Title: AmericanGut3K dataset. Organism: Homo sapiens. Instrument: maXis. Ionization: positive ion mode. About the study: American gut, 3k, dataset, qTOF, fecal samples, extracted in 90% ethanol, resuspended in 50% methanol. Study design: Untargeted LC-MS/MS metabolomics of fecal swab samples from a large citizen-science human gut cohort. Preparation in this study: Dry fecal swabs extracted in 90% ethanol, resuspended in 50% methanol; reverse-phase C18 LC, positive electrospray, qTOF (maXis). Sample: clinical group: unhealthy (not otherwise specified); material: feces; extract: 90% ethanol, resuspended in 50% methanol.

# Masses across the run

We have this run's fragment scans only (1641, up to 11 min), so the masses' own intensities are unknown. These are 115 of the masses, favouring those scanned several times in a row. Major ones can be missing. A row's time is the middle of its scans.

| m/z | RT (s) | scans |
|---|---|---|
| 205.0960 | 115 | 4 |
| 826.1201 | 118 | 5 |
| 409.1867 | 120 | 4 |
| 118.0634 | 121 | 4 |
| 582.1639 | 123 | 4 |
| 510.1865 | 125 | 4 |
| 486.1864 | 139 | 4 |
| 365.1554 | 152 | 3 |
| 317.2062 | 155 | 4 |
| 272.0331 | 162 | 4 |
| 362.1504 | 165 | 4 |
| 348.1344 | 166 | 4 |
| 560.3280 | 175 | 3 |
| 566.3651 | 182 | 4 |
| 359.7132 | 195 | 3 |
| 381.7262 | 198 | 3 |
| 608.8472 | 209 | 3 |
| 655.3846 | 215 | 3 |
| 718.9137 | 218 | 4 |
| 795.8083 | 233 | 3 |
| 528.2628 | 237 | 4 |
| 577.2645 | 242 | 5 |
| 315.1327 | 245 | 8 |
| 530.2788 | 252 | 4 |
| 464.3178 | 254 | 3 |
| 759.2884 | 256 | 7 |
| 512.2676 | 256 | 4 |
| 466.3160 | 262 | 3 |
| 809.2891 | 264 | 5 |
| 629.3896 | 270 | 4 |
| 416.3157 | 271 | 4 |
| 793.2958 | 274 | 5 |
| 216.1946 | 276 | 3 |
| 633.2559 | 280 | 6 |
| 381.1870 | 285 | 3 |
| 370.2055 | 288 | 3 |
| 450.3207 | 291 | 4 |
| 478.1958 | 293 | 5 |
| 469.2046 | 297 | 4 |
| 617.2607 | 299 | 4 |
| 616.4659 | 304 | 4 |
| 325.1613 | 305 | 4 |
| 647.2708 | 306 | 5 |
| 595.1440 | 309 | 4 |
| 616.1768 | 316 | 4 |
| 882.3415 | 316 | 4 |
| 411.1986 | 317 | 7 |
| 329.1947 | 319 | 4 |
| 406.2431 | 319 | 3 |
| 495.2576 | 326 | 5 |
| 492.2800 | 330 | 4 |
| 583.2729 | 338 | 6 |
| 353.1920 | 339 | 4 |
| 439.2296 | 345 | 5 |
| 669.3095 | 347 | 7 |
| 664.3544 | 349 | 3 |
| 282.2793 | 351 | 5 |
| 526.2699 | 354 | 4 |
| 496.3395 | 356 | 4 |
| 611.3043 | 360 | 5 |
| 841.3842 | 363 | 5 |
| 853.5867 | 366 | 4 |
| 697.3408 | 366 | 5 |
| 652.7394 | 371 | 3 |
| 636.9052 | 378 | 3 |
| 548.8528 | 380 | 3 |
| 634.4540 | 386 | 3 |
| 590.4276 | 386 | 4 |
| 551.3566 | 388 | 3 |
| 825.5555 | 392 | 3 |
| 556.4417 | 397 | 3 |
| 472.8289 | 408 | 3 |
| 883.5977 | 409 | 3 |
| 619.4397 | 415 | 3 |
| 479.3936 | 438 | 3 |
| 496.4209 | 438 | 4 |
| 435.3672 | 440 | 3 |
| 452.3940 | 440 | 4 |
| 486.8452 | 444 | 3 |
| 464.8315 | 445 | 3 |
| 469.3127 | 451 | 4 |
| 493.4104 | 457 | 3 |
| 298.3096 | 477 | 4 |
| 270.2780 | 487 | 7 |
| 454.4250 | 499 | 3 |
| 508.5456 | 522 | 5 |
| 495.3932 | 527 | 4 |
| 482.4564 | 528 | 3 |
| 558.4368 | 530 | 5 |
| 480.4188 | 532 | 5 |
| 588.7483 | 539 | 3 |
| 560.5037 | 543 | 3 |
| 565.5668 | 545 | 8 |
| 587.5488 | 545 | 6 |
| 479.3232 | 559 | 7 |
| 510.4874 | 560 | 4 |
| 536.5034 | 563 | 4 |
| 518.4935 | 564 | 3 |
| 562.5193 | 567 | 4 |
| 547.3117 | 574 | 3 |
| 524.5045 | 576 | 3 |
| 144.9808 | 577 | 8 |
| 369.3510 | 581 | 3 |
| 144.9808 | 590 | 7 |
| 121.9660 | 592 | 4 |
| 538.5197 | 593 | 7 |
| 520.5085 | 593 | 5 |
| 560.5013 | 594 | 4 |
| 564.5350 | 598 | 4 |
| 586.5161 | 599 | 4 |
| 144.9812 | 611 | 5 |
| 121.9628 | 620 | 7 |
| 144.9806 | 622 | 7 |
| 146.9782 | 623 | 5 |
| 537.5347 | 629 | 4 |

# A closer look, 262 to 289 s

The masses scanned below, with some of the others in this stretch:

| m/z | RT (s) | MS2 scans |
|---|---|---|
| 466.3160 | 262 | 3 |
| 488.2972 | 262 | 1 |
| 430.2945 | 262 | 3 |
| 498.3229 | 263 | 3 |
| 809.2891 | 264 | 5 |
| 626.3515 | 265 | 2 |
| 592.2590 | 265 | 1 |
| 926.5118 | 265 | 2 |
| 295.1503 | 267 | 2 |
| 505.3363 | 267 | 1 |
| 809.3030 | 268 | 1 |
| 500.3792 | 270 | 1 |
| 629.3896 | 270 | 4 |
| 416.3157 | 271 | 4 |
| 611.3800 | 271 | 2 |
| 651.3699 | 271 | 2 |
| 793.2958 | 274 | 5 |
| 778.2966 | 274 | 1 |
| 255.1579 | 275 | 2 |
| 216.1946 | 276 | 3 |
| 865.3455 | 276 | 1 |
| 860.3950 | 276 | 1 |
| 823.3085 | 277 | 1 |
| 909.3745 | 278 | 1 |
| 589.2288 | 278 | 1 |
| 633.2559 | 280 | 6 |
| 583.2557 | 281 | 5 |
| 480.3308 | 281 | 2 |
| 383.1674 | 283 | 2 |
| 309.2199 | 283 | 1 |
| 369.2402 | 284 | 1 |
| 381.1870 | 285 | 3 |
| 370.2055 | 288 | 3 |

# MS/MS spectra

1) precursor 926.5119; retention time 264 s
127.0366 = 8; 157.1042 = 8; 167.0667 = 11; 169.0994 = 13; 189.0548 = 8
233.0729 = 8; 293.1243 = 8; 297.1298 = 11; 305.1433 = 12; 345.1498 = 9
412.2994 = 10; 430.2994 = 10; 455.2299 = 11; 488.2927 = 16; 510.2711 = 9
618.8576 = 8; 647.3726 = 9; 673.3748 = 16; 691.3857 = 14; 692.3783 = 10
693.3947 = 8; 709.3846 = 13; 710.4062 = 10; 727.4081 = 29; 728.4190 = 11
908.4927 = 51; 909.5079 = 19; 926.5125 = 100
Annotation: Tentatively Nystatin, CC1C=CC=CCCC=CC=CC=CC=CC(OC2OC(C)C(O)C(N)C2O)CC2OC(O)(CC(O)C(O)CCC(O)CC(O)CC(O)CC(=O)OC(C)C(C)C1O)CC(O)C2C(=O)O (C47H75NO17, [M+H]+).
Ranked candidates for C47H75NO17 [M+H]+:
0.58 Nystatin, CC1C=CC=CCCC=CC=CC=CC=CC(OC2OC(C)C(O)C(N)C2O)CC2OC(O)(CC(O)C(O)CCC(O)CC(O)CC(O)CC(=O)OC(C)C(C)C1O)CC(O)C2C(=O)O
0.42 other
Peaks:
m/z 926.5125 C47H76NO17+ (precursor)
m/z 908.4927 C47H74NO16+ (loss of H2O)
m/z 728.4190 C37H62NO13+
m/z 727.4081 C34H63O16+
m/z 693.3947 C34H61O14+
m/z 692.3783 C33H58NO14+
m/z 691.3857 C34H59O14+
m/z 673.3748 C34H57O13+
m/z 647.3726 C36H55O10+
m/z 510.2711 C26H40NO9+
m/z 455.2299 C34H31O+
m/z 297.1298 C15H21O6+
m/z 189.0548 C11H9O3+
m/z 169.0994 C13H13+
m/z 127.0366 C6H7O3+

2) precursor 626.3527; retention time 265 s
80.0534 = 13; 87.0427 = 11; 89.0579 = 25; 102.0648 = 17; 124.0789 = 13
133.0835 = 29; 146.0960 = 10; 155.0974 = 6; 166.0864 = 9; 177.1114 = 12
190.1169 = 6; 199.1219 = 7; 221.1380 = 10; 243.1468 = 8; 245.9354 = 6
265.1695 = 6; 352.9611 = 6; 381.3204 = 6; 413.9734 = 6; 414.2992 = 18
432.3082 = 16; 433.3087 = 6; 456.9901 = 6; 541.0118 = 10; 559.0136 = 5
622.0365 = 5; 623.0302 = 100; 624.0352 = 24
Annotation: Best ion formula, uncertain: C32H52NO11+. Some main peaks are unassigned, so the spectrum may be mixed.

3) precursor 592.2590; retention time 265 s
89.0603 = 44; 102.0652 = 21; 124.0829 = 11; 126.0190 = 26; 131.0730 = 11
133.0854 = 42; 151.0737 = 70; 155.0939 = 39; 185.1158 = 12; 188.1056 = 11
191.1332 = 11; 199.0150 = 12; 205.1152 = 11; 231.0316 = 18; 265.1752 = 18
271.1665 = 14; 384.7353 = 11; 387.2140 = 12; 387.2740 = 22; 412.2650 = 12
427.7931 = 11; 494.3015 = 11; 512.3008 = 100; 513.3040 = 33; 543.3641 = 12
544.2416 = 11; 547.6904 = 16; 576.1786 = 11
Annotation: Mass differences fit SO3 to 512.3008. Fragments with one fitting formula: 89.0603 C4H9O2+. Often a marker: 89.0603 (polyethylene glycol unit); isomers are possible. No confident formula. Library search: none.

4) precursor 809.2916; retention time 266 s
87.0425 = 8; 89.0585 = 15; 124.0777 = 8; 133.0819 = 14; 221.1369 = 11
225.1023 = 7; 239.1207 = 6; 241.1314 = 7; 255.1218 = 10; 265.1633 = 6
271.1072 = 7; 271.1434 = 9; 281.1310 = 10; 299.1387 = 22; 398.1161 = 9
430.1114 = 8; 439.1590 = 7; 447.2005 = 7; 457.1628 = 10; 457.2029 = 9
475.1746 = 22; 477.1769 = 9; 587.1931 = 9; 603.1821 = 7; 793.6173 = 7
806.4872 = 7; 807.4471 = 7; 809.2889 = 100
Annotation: Fragments with one fitting formula: 89.0585 C4H9O2+, 87.0425 C4H7O2+. Often a marker: 89.0585 (polyethylene glycol unit); isomers are possible. No confident formula. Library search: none.

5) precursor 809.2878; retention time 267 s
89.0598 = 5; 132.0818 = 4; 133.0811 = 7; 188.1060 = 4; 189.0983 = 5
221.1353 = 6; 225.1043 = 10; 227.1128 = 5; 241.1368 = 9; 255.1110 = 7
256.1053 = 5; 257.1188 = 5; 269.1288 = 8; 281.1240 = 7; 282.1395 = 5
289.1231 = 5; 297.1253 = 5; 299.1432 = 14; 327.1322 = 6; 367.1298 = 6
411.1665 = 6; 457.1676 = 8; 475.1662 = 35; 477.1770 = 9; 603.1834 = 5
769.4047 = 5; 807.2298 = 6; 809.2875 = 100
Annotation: Fragments with one fitting formula: 89.0598 C4H9O2+. Often a marker: 89.0598 (polyethylene glycol unit); isomers are possible. No confident formula. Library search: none.

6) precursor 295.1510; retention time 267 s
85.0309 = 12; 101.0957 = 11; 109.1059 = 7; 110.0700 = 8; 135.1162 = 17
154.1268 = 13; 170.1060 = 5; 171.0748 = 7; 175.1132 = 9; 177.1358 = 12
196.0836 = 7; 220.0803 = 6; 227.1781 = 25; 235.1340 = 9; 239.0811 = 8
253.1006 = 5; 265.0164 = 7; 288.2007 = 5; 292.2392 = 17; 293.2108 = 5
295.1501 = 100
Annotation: Best ion formula, uncertain: C14H24NaO5+. A better scan would help confirm this.

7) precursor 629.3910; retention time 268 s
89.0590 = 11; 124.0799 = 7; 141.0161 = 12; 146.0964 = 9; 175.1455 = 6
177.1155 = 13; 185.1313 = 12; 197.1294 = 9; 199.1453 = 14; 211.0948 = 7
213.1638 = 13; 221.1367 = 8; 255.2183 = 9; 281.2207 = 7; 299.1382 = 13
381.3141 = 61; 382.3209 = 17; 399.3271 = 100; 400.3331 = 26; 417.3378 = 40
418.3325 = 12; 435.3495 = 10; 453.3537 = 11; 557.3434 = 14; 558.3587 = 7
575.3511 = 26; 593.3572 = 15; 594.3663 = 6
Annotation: Likely formula C33H56O11 ([M+H]+, ion C33H57O11+).
Peaks:
m/z 575.3511 C33H51O8+ (loss of 3 H2O)
m/z 557.3434 C33H49O7+
m/z 453.3537 C27H49O5+
m/z 417.3378 C27H45O3+
m/z 399.3271 C27H43O2+
m/z 299.1382 C22H19O+
m/z 221.1367 C10H21O5+
m/z 213.1638 C16H21+
m/z 211.0948 C11H15O4+
m/z 199.1453 C15H19+
m/z 197.1294 C15H17+
m/z 185.1313 C14H17+
m/z 175.1455 C13H19+
m/z 141.0161 C6H5O4+
m/z 89.0590 C4H9O2+

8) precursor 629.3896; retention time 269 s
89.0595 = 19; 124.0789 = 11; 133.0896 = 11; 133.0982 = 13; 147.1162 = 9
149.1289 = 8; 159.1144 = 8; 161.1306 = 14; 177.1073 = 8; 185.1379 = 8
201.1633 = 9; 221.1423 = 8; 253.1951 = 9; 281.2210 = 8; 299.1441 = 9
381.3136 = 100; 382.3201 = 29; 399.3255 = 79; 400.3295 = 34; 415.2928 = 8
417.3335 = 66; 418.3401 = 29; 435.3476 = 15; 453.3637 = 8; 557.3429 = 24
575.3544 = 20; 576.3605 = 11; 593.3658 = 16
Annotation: Likely formula C33H56O11 ([M+H]+, ion C33H57O11+). Class: Steroids and steroid derivatives.
Peaks:
m/z 593.3658 C33H53O9+ (loss of 2 H2O)
m/z 575.3544 C33H51O8+ (loss of 3 H2O)
m/z 557.3429 C33H49O7+
m/z 435.3476 C27H47O4+
m/z 417.3335 C27H45O3+
m/z 399.3255 C27H43O2+
m/z 253.1951 C19H25+
m/z 201.1633 C15H21+
m/z 161.1306 C12H17+
m/z 159.1144 C12H15+
m/z 147.1162 C11H15+
m/z 89.0595 C4H9O2+

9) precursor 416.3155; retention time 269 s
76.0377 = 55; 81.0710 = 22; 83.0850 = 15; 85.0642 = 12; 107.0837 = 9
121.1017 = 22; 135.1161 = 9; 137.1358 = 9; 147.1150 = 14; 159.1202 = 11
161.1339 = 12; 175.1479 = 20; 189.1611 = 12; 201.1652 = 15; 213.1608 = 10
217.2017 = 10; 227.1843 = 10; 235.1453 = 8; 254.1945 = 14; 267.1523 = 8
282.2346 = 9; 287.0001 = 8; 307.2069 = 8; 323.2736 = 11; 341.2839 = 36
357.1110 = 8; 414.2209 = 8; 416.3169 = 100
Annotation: Tentatively Glycolithocholic acid, CC(CCC(=O)NCC(=O)O)C1CCC2C3CCC4CC(O)CCC4(C)C3CCC12C (C26H43NO4, [M+H-H2O]+).
Ranked candidates for C26H43NO4 [M+H-H2O]+:
0.63 Glycolithocholic acid, CC(CCC(=O)NCC(=O)O)C1CCC2C3CCC4CC(O)CCC4(C)C3CCC12C
0.03 CC(CCC(=O)NCC(=O)O)C1CCC2C3C(O)CC4CCCCC4(C)C3CCC12C (in silico)
0.34 other
Peaks:
m/z 416.3169 C26H42NO3+ (precursor)
m/z 341.2839 C24H37O+ (loss of C2H5NO2)
m/z 323.2736 C24H35+ (loss of C2H7NO3)
m/z 213.1608 C16H21+
m/z 189.1611 C14H21+
m/z 175.1479 C13H19+
m/z 147.1150 C11H15+
m/z 135.1161 C10H15+
m/z 121.1017 C9H13+
m/z 107.0837 C8H11+
m/z 85.0642 C5H9O+
m/z 83.0850 C6H11+
m/z 81.0710 C6H9+
m/z 76.0377 C2H6NO2+

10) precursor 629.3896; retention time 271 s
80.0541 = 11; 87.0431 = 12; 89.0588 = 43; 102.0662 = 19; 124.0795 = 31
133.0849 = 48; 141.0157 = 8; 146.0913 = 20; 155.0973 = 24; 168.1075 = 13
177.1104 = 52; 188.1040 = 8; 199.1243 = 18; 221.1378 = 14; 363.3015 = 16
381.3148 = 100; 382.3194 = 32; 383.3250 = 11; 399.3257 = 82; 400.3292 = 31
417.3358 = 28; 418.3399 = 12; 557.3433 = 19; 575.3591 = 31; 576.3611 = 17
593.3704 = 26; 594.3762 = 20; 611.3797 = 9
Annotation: Likely formula C33H56O11 ([M+H]+, ion C33H57O11+). Class: Steroids and steroid derivatives.
Ranked candidates for C33H56O11 [M+H]+:
0.10 CC(CC(CC(C)(C)O)OC1OC(C(=O)O)C(O)C(O)C1O)C1CCC2C3C(O)CC4CC(O)CCC4(C)C3CC(O)C12C
0.90 other
Peaks:
m/z 611.3797 C33H55O10+ (loss of H2O)
m/z 593.3704 C33H53O9+ (loss of 2 H2O)
m/z 575.3591 C33H51O8+ (loss of 3 H2O)
m/z 557.3433 C33H49O7+
m/z 417.3358 C27H45O3+
m/z 399.3257 C27H43O2+
m/z 221.1378 C10H21O5+
m/z 141.0157 C6H5O4+
m/z 133.0849 C6H13O3+
m/z 89.0588 C4H9O2+
m/z 87.0431 C4H7O2+

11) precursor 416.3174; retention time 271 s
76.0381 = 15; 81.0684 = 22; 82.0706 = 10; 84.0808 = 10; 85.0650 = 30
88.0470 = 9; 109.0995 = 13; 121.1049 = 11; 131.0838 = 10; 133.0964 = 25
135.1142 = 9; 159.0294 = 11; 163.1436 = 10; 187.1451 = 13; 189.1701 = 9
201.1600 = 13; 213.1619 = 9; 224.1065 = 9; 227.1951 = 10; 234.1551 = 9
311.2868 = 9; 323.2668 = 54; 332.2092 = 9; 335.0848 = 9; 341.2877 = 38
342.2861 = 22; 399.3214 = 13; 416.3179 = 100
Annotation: Best ion formula, uncertain: C26H42NO3+.
Peaks:
m/z 224.1065 C15H14NO+
m/z 213.1619 C16H21+
m/z 201.1600 C15H21+
m/z 187.1451 C14H19+
m/z 135.1142 C10H15+
m/z 131.0838 C10H11+
m/z 109.0995 C8H13+
m/z 85.0650 C5H9O+
m/z 84.0808 C5H10N+
m/z 81.0684 C6H9+
m/z 76.0381 C2H6NO2+

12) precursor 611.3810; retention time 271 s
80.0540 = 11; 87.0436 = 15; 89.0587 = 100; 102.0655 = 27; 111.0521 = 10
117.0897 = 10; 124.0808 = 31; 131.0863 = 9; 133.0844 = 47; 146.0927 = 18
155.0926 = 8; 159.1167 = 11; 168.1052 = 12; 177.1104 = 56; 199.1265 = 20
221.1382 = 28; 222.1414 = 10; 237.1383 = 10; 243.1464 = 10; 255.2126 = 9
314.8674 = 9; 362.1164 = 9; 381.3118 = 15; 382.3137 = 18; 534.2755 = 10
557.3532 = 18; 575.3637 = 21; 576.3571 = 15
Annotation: Comes out with scan 7, and together they fit one molecule, C33H56O11, as [M+H]+ there and [M+H-H2O]+ here. That would make the ion C33H55O10+.
Peaks:
m/z 381.3118 C27H41O+
m/z 221.1382 C10H21O5+
m/z 159.1167 C12H15+
m/z 133.0844 C6H13O3+
m/z 131.0863 C10H11+
m/z 117.0897 C6H13O2+
m/z 89.0587 C4H9O2+
m/z 87.0436 C4H7O2+

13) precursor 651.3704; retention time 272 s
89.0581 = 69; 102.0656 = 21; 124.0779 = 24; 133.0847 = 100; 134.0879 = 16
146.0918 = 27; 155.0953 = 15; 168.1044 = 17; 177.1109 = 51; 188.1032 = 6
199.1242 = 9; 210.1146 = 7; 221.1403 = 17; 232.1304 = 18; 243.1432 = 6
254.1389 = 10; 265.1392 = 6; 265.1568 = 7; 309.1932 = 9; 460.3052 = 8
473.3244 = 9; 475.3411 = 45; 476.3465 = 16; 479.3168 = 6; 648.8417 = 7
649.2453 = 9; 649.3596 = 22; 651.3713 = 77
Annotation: Appears at about the same time as scan 7, and the two masses fit one molecule, C33H56O11, as [M+H]+ there and [M+Na]+ here. So this ion is probably C33H56NaO11+.
Peaks:
m/z 651.3713 C33H56NaO11+ (precursor)
m/z 133.0847 C6H13O3+
m/z 89.0581 C4H9O2+

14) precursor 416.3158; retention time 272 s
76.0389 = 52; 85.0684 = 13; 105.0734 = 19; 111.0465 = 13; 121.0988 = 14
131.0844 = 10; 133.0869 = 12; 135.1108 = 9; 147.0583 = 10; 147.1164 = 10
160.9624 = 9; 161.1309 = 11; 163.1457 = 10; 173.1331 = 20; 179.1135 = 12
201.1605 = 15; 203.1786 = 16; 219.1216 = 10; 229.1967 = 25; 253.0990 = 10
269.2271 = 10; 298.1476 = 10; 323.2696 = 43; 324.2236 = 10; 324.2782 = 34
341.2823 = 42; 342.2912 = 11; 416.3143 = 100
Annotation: Tentatively Glycolithocholic acid, CC(CCC(=O)NCC(=O)O)C1CCC2C3CCC4CC(O)CCC4(C)C3CCC12C or a related isomer (C26H43NO4, [M+H-H2O]+).
Ranked candidates for C26H43NO4 [M+H-H2O]+:
0.20 Glycolithocholic acid, CC(CCC(=O)NCC(=O)O)C1CCC2C3CCC4CC(O)CCC4(C)C3CCC12C
0.80 other
Peaks:
m/z 416.3143 C26H42NO3+ (precursor)
m/z 341.2823 C24H37O+ (loss of C2H5NO2)
m/z 323.2696 C24H35+ (loss of C2H7NO3)
m/z 269.2271 C20H29+
m/z 203.1786 C15H23+
m/z 201.1605 C15H21+
m/z 173.1331 C13H17+
m/z 163.1457 C12H19+
m/z 161.1309 C12H17+
m/z 147.1164 C11H15+
m/z 131.0844 C10H11+
m/z 121.0988 C9H13+
m/z 76.0389 C2H6NO2+

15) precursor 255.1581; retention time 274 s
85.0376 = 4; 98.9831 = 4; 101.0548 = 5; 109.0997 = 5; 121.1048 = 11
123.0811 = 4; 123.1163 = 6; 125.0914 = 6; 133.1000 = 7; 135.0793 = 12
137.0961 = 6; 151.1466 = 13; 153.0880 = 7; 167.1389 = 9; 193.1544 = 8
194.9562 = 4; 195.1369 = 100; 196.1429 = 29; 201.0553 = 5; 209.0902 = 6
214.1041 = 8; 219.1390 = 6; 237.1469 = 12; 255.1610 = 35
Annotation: Likely formula C14H22O4 ([M+H]+, ion C14H23O4+).
Peaks:
m/z 237.1469 C14H21O3+ (loss of H2O)
m/z 195.1369 C12H19O2+ (loss of C2H4O2)
m/z 151.1466 C11H19+
m/z 137.0961 C9H13O+
m/z 135.0793 C9H11O+
m/z 133.1000 C10H13+
m/z 123.1163 C9H15+
m/z 109.0997 C8H13+

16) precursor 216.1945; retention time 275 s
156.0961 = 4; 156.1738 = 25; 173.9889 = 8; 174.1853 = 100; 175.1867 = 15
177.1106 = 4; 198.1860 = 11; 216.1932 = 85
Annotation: Best ion formula, uncertain: C12H26NO2+.
Ranked candidates for C12H25NO2 [M+H]+:
0.14 CC(=O)NCCCCCCCCCCO (in silico)
0.86 other
Peaks:
m/z 216.1932 C12H26NO2+ (precursor)
m/z 198.1860 C12H24NO+ (loss of H2O)
m/z 174.1853 C10H24NO+ (loss of C2H2O)
m/z 156.1738 C10H22N+ (loss of C2H4O2)

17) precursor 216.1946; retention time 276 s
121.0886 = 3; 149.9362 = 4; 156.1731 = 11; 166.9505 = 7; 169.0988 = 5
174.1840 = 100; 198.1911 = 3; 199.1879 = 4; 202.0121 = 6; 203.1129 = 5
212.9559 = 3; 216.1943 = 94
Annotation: Best ion formula, uncertain: C12H26NO2+.
Ranked candidates for C12H25NO2 [M+H]+:
0.20 8-(dimethylamino)octyl acetate, CC(=O)OCCCCCCCCN(C)C
0.12 4-(hexylamino)butyl acetate, CCCCCCNCCCCOC(C)=O
0.68 other
Peaks:
m/z 216.1943 C12H26NO2+ (precursor)
m/z 174.1840 C10H24NO+ (loss of C2H2O)
m/z 156.1731 C10H22N+ (loss of C2H4O2)

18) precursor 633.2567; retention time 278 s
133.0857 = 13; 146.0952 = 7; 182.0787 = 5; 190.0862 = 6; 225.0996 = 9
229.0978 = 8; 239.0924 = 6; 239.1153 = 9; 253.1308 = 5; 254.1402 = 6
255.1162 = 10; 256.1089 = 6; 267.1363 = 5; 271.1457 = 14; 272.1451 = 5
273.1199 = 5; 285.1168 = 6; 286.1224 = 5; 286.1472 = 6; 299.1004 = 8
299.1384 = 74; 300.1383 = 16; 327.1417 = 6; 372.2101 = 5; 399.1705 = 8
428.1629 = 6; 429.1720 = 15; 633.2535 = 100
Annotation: Best ion formula, uncertain: C33H37N4O9+. The call may need more than this one scan.
Peaks:
m/z 633.2535 C33H37N4O9+ (precursor)
m/z 429.1720 C21H25N4O6+
m/z 299.1004 C16H15N2O4+
m/z 286.1472 C10H24NO8+
m/z 267.1363 C18H19O2+
m/z 253.1308 C16H17N2O+
m/z 239.1153 C15H15N2O+
m/z 239.0924 C13H11N4O+
m/z 225.0996 C14H13N2O+
m/z 190.0862 C11H12NO2+
m/z 182.0787 C9H12NO3+
m/z 146.0952 C10H12N+

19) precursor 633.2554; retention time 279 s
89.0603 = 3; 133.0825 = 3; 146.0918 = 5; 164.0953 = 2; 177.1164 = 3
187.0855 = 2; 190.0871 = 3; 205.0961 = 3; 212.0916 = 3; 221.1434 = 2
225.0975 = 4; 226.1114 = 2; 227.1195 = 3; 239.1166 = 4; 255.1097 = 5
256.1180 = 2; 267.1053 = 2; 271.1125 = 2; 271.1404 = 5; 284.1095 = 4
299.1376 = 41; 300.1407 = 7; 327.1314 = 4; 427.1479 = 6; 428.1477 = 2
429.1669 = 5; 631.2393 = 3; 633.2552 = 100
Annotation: Best ion formula, uncertain: C33H37N4O9+.
Peaks:
m/z 633.2552 C33H37N4O9+ (precursor)
m/z 428.1477 C26H22NO5+
m/z 327.1314 C18H19N2O4+
m/z 256.1180 C12H18NO5+
m/z 239.1166 C15H15N2O+
m/z 227.1195 C7H19N2O6+
m/z 212.0916 C10H14NO4+
m/z 205.0961 C11H13N2O2+
m/z 187.0855 C11H11N2O+
m/z 146.0918 C5H12N3O2+

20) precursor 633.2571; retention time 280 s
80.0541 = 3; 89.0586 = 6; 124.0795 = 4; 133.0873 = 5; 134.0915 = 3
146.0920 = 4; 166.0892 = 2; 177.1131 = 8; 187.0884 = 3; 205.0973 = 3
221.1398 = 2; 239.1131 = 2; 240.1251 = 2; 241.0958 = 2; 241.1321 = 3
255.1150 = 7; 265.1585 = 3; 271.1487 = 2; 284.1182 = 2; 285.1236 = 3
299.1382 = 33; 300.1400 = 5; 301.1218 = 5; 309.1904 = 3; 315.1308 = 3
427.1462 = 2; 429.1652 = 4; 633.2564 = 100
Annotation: Best ion formula, uncertain: C33H37N4O9+. The call may need more than this one scan.
Peaks:
m/z 633.2564 C33H37N4O9+ (precursor)
m/z 284.1182 C19H14N3+
m/z 265.1585 C19H21O+
m/z 241.1321 C15H17N2O+
m/z 241.0958 C14H13N2O2+
m/z 146.0920 C5H12N3O2+
m/z 134.0915 C4H12N3O2+

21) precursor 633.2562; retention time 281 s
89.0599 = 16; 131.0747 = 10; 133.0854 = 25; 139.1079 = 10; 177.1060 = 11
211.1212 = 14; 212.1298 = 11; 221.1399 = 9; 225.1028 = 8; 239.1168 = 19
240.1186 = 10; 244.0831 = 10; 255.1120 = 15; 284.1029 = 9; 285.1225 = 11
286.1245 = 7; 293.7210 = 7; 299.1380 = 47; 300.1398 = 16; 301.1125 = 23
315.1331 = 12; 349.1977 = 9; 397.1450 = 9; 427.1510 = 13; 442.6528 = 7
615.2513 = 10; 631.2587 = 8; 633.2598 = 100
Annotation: Fragments with one fitting formula: 89.0599 C4H9O2+. Often a marker: 89.0599 (polyethylene glycol unit); isomers are possible. No confident formula. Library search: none.

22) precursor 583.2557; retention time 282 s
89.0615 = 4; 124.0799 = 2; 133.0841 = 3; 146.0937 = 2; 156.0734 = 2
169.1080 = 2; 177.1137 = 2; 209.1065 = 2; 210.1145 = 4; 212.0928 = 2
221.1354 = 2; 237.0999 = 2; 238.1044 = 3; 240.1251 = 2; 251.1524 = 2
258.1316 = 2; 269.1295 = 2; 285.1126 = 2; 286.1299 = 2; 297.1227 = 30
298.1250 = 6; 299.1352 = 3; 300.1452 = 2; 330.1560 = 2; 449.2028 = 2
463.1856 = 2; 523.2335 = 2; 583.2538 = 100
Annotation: Best ion formula, uncertain: C33H35N4O6+.
Peaks:
m/z 583.2538 C33H35N4O6+ (precursor)
m/z 523.2335 C31H31N4O4+ (loss of C2H4O2)
m/z 330.1560 C21H20N3O+
m/z 286.1299 C19H16N3+
m/z 269.1295 C21H17+
m/z 258.1316 C12H20NO5+
m/z 251.1524 C17H19N2+
m/z 238.1044 C12H16NO4+
m/z 237.0999 C15H13N2O+
m/z 209.1065 C14H13N2+
m/z 169.1080 C7H13N4O+
m/z 146.0937 C10H12N+

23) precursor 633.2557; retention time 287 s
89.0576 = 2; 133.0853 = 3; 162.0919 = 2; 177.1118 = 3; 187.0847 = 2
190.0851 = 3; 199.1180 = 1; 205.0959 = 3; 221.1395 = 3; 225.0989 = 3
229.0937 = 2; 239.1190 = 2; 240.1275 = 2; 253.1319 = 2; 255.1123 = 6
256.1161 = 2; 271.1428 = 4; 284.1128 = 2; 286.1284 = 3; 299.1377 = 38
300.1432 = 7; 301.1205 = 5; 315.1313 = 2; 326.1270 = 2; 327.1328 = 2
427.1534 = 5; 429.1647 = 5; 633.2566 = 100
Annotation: Best ion formula, uncertain: C33H37N4O9+. The call may need more than this one scan.
Peaks:
m/z 633.2566 C33H37N4O9+ (precursor)
m/z 326.1270 C21H16N3O+
m/z 315.1313 C17H19N2O4+
m/z 286.1284 C13H20NO6+
m/z 284.1128 C13H18NO6+
m/z 271.1428 C16H19N2O2+
m/z 253.1319 C16H17N2O+
m/z 205.0959 C11H13N2O2+
m/z 190.0851 C11H12NO2+
m/z 187.0847 C11H11N2O+
m/z 162.0919 C10H12NO+

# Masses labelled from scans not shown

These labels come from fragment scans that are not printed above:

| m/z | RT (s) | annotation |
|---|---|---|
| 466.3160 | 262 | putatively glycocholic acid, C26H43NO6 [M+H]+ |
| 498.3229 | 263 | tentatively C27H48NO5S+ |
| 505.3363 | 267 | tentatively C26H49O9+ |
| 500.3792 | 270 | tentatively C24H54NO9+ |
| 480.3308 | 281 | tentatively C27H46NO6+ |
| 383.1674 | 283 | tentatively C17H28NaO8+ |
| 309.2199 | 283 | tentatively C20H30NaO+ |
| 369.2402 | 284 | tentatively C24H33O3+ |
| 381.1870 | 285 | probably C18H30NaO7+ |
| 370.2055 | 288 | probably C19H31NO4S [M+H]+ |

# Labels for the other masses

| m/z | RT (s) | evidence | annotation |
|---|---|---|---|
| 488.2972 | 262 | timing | probably [M+Na]+ of the molecule that gives 466.3160 (putatively glycocholic acid) |
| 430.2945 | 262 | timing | probably [M+H-2H2O]+ of the molecule that gives 466.3160 (putatively glycocholic acid) |
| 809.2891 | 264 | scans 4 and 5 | unknown |
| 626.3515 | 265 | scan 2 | tentatively C32H52NO11+ (the spectrum may be mixed) |
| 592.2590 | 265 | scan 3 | unknown |
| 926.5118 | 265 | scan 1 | tentatively Nystatin, C47H75NO17 [M+H]+ |
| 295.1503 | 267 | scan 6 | tentatively C14H24NaO5+ |
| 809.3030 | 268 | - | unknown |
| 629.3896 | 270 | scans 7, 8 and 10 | probably C33H56O11 [M+H]+ |
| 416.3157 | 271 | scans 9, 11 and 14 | tentatively Glycolithocholic acid, C26H43NO4 [M+H-H2O]+ |
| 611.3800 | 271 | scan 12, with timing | probably [M+H-H2O]+ of the molecule that gives 629.3896 (C33H56O11) |
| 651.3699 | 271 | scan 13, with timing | probably [M+Na]+ of the molecule that gives 629.3896 (C33H56O11) |
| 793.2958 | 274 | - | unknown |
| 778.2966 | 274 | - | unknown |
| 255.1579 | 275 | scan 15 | probably C14H22O4 [M+H]+ |
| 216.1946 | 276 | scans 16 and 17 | tentatively C12H26NO2+ |
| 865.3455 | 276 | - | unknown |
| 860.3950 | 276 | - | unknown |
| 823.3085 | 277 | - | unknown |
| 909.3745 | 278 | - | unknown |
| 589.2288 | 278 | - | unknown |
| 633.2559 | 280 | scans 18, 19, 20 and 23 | tentatively C33H37N4O9+ |
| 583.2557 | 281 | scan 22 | tentatively C33H35N4O6+ |

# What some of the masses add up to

- At 262 s, 3 masses probably come from one molecule, putatively glycocholic acid (C26H43NO6): 466.3160 [M+H]+, 488.2972 [M+Na]+ and 430.2945 [M+H-2H2O]+.
- At 270 s, 3 masses probably come from one molecule, C33H56O11: 629.3896 [M+H]+, 651.3699 [M+Na]+ and 611.3800 [M+H-H2O]+.